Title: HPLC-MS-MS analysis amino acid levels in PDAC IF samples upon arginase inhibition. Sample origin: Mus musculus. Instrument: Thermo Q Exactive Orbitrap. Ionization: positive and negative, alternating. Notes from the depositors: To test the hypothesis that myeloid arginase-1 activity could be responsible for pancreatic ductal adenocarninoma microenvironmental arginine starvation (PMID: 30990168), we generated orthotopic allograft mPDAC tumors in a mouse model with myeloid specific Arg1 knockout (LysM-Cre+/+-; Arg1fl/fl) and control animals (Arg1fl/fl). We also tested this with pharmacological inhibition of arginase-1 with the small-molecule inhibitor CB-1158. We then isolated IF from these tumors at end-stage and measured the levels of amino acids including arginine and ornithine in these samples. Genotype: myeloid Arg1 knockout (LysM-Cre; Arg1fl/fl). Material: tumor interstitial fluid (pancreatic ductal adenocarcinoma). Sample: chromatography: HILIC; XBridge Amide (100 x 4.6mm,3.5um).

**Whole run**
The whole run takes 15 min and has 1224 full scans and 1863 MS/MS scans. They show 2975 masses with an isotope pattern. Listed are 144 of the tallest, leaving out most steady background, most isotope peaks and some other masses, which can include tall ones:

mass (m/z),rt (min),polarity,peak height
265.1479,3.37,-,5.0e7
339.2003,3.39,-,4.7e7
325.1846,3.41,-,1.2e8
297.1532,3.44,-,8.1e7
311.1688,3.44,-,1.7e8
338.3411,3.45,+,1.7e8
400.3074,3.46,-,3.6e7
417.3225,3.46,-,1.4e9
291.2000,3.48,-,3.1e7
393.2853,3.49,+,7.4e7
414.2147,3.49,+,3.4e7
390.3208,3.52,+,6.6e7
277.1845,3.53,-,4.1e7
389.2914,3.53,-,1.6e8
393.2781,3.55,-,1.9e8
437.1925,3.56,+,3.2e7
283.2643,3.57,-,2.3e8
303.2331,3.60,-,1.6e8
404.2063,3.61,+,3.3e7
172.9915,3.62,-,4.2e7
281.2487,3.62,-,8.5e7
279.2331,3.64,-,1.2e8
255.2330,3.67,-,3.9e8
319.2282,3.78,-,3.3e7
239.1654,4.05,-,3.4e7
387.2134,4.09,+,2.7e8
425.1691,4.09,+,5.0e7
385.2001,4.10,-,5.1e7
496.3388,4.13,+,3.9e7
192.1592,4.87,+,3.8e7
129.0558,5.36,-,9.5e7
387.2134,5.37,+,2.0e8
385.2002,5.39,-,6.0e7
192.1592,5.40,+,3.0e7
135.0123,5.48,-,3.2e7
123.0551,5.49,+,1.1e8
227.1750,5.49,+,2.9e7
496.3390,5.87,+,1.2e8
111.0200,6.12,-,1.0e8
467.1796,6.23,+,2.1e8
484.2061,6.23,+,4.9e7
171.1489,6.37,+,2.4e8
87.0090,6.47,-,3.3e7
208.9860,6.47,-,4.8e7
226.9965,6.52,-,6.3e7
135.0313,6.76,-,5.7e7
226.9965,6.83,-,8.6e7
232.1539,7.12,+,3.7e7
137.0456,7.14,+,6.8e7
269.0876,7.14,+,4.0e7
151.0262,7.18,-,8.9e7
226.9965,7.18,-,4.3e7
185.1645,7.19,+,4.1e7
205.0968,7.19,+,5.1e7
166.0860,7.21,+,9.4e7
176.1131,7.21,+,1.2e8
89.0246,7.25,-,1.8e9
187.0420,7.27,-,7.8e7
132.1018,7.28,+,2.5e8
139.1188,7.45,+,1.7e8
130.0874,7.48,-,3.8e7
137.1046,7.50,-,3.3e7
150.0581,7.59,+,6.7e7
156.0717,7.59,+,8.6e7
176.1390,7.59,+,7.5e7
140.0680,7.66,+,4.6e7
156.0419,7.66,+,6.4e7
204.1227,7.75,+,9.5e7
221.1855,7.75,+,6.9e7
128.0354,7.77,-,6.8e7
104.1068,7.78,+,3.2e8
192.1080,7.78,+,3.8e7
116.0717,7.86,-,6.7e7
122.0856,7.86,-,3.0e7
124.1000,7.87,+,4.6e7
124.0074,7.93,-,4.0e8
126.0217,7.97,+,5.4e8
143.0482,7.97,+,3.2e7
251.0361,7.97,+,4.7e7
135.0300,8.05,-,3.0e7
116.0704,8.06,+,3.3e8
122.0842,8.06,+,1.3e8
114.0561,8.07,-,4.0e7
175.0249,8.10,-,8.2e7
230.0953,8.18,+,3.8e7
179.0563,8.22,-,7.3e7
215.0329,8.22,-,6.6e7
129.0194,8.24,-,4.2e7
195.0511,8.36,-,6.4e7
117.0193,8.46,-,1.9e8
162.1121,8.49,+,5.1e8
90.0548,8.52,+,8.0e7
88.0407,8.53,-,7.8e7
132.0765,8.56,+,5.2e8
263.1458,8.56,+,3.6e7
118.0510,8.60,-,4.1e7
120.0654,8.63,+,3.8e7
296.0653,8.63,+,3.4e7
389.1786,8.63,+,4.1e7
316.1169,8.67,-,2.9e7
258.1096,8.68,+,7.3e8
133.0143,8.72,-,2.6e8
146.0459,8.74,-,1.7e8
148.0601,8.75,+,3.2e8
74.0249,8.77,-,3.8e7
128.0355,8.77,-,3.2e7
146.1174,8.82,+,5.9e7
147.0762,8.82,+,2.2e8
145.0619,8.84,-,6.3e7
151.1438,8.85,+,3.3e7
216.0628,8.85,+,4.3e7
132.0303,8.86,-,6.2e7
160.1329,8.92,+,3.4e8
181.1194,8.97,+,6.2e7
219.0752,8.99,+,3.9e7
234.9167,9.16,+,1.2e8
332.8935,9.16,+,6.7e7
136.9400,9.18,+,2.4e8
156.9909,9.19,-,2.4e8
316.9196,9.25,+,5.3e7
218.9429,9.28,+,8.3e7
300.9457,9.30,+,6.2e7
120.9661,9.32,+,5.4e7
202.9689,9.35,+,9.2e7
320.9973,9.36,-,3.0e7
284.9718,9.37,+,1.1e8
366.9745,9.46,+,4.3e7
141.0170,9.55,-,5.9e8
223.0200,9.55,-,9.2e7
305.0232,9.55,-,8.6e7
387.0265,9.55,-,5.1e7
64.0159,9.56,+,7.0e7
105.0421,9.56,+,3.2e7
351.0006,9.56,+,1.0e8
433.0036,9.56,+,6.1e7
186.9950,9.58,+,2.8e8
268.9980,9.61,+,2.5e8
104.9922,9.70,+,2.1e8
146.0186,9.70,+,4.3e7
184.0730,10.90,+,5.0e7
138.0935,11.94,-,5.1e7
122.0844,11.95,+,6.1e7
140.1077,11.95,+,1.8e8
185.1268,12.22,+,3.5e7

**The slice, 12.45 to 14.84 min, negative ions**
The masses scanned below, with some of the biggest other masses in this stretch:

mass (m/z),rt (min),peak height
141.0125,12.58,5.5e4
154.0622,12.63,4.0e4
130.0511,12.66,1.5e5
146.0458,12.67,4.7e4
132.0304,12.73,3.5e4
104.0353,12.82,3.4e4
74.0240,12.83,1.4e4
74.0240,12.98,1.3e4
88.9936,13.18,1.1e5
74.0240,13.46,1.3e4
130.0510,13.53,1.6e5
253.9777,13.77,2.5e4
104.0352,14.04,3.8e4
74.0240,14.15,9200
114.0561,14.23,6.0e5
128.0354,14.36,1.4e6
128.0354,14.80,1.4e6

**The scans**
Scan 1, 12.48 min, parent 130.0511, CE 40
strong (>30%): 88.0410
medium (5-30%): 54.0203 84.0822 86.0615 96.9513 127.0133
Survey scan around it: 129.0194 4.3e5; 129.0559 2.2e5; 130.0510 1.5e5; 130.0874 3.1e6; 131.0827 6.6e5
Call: Composition C5H8NO3-; not identified further. A better scan would help confirm this. The spectrum may be mixed.
Annotated peaks:
  86.0615 C4H8NO-
  88.0410 C3H6NO2-

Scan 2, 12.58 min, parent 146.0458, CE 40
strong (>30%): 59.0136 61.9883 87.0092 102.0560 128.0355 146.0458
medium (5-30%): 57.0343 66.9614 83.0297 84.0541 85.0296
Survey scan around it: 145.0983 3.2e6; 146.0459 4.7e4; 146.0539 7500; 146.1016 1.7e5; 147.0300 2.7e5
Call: Composition C5H8NO4-; not identified further. Class: Carboxylic acids and derivatives.
Annotated peaks:
  57.0343 C3H5O-
  59.0136 C2H3O2-
  85.0296 C4H5O2-
  87.0092 C3H3O3-
  102.0560 C4H8NO2-
  128.0355 C5H6NO3-
  146.0458 precursor

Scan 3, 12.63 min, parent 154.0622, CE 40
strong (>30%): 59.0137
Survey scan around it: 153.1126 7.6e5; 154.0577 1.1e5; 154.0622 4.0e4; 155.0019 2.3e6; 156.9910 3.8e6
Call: Composition C6H8N3O2-; not identified further. Class: Carboxylic acids and derivatives.
Annotated peaks:
  59.0137 C2H3O2-

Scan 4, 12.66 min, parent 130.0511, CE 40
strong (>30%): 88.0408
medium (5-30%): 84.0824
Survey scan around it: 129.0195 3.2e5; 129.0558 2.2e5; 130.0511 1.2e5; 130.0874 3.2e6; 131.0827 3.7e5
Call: Composition C5H8NO3-; not identified further. Class: Carboxylic acids and derivatives.
Annotated peaks:
  88.0408 C3H6NO2-

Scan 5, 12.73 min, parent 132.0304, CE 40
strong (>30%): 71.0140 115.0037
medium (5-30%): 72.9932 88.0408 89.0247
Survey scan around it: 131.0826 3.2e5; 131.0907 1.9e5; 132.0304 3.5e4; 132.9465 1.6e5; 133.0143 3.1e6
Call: Composition C4H6NO4-; not identified further. Class: Carboxylic acids and derivatives.
Annotated peaks:
  71.0140 C3H3O2-
  72.9932 C2HO3-
  88.0408 C3H6NO2-
  89.0247 C3H5O3-
  115.0037 C4H3O4-

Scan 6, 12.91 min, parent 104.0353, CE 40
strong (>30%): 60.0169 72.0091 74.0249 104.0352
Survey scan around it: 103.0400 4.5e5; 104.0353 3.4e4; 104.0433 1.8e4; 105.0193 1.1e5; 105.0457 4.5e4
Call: [M-H]- of C3H7NO3, probably SERINE, NC(CO)C(=O)O. Class: Carboxylic acids and derivatives.
Annotated peaks:
  72.0091 C2H2NO2-
  74.0249 C2H4NO2- glycinate
  104.0352 precursor
Chance of each structure for C3H7NO3 [M-H]-:
  SERINE, NC(CO)C(=O)O 0.89
  something else 0.11

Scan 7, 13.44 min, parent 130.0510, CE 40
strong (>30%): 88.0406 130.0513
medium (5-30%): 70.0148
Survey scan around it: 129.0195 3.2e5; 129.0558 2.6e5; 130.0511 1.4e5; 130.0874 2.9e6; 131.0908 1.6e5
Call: Composition C5H8NO3-; not identified further. A better scan would help confirm this. The spectrum may be mixed.
Annotated peaks:
  88.0406 C3H6NO2-
  130.0513 precursor

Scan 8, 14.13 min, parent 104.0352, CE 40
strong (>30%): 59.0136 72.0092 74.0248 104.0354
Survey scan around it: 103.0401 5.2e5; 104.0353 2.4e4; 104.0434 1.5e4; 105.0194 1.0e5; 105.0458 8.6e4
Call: [M-H]- of C3H7NO3, probably SERINE, NC(CO)C(=O)O. Class: Carboxylic acids and derivatives.
Annotated peaks:
  59.0136 C2H3O2- acetate or sugar cross-ring ion
  72.0092 C2H2NO2-
  74.0248 C2H4NO2- glycinate
  104.0354 precursor
Chance of each structure for C3H7NO3 [M-H]-:
  SERINE, NC(CO)C(=O)O 0.88
  something else 0.12

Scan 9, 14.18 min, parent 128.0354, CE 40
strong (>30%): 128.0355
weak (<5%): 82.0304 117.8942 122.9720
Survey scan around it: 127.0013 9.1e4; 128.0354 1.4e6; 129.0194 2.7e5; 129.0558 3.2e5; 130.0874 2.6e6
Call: Best ion formula, uncertain: C5H6NO3-.

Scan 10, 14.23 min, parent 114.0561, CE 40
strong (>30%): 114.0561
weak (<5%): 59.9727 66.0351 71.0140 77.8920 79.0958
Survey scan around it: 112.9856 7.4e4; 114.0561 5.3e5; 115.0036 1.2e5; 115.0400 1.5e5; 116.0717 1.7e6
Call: Best ion formula, uncertain: C5H8NO2-.
Annotated peaks:
  66.0351 C4H4N-
  71.0140 C3H3O2-
  114.0561 precursor

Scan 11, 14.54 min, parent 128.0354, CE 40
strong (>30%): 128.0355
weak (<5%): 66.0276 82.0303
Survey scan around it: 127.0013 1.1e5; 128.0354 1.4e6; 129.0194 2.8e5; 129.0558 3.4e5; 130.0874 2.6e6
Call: Composition C5H6NO3-; not identified further. A better scan would help confirm this.
Annotated peaks:
  82.0303 C4H4NO-
  128.0355 precursor

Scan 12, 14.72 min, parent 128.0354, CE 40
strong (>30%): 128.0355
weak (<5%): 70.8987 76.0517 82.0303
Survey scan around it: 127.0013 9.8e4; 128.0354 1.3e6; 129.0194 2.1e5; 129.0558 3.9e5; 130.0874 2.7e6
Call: Best ion formula, uncertain: C5H6NO3-.

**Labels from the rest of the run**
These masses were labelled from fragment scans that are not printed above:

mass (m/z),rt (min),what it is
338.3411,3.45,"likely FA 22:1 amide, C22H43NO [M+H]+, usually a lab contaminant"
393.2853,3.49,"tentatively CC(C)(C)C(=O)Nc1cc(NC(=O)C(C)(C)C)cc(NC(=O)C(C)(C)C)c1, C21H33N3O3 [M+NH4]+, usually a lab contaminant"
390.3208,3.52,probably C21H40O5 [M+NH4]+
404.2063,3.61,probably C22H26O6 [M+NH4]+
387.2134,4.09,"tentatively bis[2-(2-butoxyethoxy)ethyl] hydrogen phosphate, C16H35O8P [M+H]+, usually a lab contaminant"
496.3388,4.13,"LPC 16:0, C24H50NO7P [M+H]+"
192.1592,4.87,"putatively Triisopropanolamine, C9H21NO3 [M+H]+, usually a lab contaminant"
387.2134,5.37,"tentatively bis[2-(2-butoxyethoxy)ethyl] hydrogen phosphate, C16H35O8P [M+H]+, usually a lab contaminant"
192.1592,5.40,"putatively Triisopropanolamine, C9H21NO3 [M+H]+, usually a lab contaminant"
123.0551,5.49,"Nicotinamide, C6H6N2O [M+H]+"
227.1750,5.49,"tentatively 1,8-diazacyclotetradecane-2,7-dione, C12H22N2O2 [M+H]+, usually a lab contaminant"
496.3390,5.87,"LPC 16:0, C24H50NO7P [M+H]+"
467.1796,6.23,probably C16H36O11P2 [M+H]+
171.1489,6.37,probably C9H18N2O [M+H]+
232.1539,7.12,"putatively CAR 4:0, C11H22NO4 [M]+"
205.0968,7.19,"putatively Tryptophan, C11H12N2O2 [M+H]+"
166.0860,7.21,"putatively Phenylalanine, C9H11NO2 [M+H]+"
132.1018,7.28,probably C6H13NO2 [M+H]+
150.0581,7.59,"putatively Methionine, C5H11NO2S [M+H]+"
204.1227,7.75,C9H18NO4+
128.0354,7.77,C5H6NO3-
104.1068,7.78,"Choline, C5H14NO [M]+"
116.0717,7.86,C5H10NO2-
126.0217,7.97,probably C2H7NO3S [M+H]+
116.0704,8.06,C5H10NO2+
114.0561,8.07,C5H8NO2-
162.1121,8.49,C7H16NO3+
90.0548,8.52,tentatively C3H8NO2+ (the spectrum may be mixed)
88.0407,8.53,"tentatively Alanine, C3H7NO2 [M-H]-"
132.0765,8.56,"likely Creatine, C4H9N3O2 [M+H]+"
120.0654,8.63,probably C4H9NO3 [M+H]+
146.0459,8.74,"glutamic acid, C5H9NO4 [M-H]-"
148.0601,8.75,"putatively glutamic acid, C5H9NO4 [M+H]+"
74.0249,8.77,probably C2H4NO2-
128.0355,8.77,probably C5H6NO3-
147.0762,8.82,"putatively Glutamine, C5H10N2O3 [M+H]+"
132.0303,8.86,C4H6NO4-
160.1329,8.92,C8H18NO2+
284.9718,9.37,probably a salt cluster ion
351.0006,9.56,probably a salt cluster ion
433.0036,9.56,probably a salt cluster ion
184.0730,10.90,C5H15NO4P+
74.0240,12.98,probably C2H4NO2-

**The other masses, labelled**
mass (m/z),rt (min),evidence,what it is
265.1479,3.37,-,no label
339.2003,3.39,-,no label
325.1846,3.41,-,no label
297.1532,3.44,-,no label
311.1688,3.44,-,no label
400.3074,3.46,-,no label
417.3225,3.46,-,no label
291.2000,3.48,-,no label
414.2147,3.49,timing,"probably [M+K]+ of the molecule that gives 393.2853 (C21H33N3O3), usually a lab contaminant"
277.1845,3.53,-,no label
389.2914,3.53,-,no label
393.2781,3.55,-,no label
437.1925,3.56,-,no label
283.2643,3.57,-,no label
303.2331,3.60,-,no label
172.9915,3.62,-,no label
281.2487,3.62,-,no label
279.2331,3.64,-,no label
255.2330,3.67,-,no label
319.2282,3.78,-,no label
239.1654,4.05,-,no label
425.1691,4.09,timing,"probably [M+K]+ of the molecule that gives 387.2134 (C16H35O8P), usually a lab contaminant"
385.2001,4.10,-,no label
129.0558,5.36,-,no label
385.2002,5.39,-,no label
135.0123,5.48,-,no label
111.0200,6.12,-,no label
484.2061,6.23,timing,probably [M+NH4]+ of the molecule that gives 467.1796 (C16H36O11P2)
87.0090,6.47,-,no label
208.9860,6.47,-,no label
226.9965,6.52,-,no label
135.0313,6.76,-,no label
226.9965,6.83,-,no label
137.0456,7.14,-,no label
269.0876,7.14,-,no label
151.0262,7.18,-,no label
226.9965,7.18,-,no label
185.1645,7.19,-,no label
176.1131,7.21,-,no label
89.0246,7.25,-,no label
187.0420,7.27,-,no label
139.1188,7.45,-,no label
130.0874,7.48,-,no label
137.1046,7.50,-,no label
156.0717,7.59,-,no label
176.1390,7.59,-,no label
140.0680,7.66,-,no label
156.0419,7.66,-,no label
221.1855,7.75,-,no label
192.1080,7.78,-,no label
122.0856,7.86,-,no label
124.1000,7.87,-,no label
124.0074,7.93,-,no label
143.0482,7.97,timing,probably [M+NH4]+ of the molecule that gives 126.0217 (C2H7NO3S)
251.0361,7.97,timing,probably [2M+H]+ of the molecule that gives 126.0217 (C2H7NO3S)
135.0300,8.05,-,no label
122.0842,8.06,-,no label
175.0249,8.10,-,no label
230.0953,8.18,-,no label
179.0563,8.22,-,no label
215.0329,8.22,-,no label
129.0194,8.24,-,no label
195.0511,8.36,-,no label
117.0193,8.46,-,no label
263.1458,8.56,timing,probably [2M+H]+ of the molecule that gives 132.0765 (likely Creatine)
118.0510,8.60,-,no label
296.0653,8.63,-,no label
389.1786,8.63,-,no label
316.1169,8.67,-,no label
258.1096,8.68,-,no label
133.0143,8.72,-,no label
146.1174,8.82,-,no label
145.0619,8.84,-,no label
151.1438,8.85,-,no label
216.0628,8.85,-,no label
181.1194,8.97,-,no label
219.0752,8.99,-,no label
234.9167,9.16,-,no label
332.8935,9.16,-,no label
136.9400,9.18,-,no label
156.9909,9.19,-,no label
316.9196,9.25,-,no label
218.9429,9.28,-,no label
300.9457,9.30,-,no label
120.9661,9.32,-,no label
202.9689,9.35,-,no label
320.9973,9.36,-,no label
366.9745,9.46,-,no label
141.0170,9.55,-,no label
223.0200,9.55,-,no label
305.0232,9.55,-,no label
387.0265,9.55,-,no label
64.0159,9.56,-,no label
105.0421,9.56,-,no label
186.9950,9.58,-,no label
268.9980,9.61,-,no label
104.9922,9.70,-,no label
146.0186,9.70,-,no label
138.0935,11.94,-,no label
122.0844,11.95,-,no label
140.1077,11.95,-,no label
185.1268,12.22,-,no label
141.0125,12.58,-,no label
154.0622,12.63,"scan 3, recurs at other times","C6H8N3O2- (perhaps background, or a peak's tail)"
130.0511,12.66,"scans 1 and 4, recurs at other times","probably C5H8NO3- (the spectrum may be mixed) (perhaps background, or a peak's tail)"
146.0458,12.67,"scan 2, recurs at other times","C5H8NO4- (perhaps background, or a peak's tail)"
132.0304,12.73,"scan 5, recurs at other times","C4H6NO4- (perhaps background, or a peak's tail)"
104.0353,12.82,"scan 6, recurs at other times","likely SERINE, C3H7NO3 [M-H]- (perhaps background, or a peak's tail)"
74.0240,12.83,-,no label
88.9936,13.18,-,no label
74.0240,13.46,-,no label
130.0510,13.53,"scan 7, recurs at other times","probably C5H8NO3- (the spectrum may be mixed) (perhaps background, or a peak's tail)"
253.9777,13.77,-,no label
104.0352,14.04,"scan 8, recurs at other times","likely SERINE, C3H7NO3 [M-H]- (perhaps background, or a peak's tail)"
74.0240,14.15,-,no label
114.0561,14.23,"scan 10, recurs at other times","tentatively C5H8NO2- (perhaps background, or a peak's tail)"
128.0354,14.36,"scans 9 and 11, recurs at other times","tentatively C5H6NO3- (perhaps background, or a peak's tail)"
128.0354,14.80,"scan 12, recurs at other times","tentatively C5H6NO3- (perhaps background, or a peak's tail)"

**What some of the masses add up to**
- At 3.49 min, 2 masses probably come from one molecule, tentatively CC(C)(C)C(=O)Nc1cc(NC(=O)C(C)(C)C)cc(NC(=O)C(C)(C)C)c1 (C21H33N3O3), usually a lab contaminant: 393.2853 [M+NH4]+ and 414.2147 [M+K]+.
- At 4.09 min, 2 masses probably come from one molecule, tentatively bis[2-(2-butoxyethoxy)ethyl] hydrogen phosphate (C16H35O8P), usually a lab contaminant: 387.2134 [M+H]+ and 425.1691 [M+K]+.
- At 6.23 min, 2 masses probably come from one molecule, C16H36O11P2: 467.1796 [M+H]+ and 484.2061 [M+NH4]+.
- At 7.97 min, 3 masses probably come from one molecule, C2H7NO3S: 126.0217 [M+H]+, 143.0482 [M+NH4]+ and 251.0361 [2M+H]+.
- At 8.56 min, 2 masses probably come from one molecule, likely Creatine (C4H9N3O2): 132.0765 [M+H]+ and 263.1458 [2M+H]+.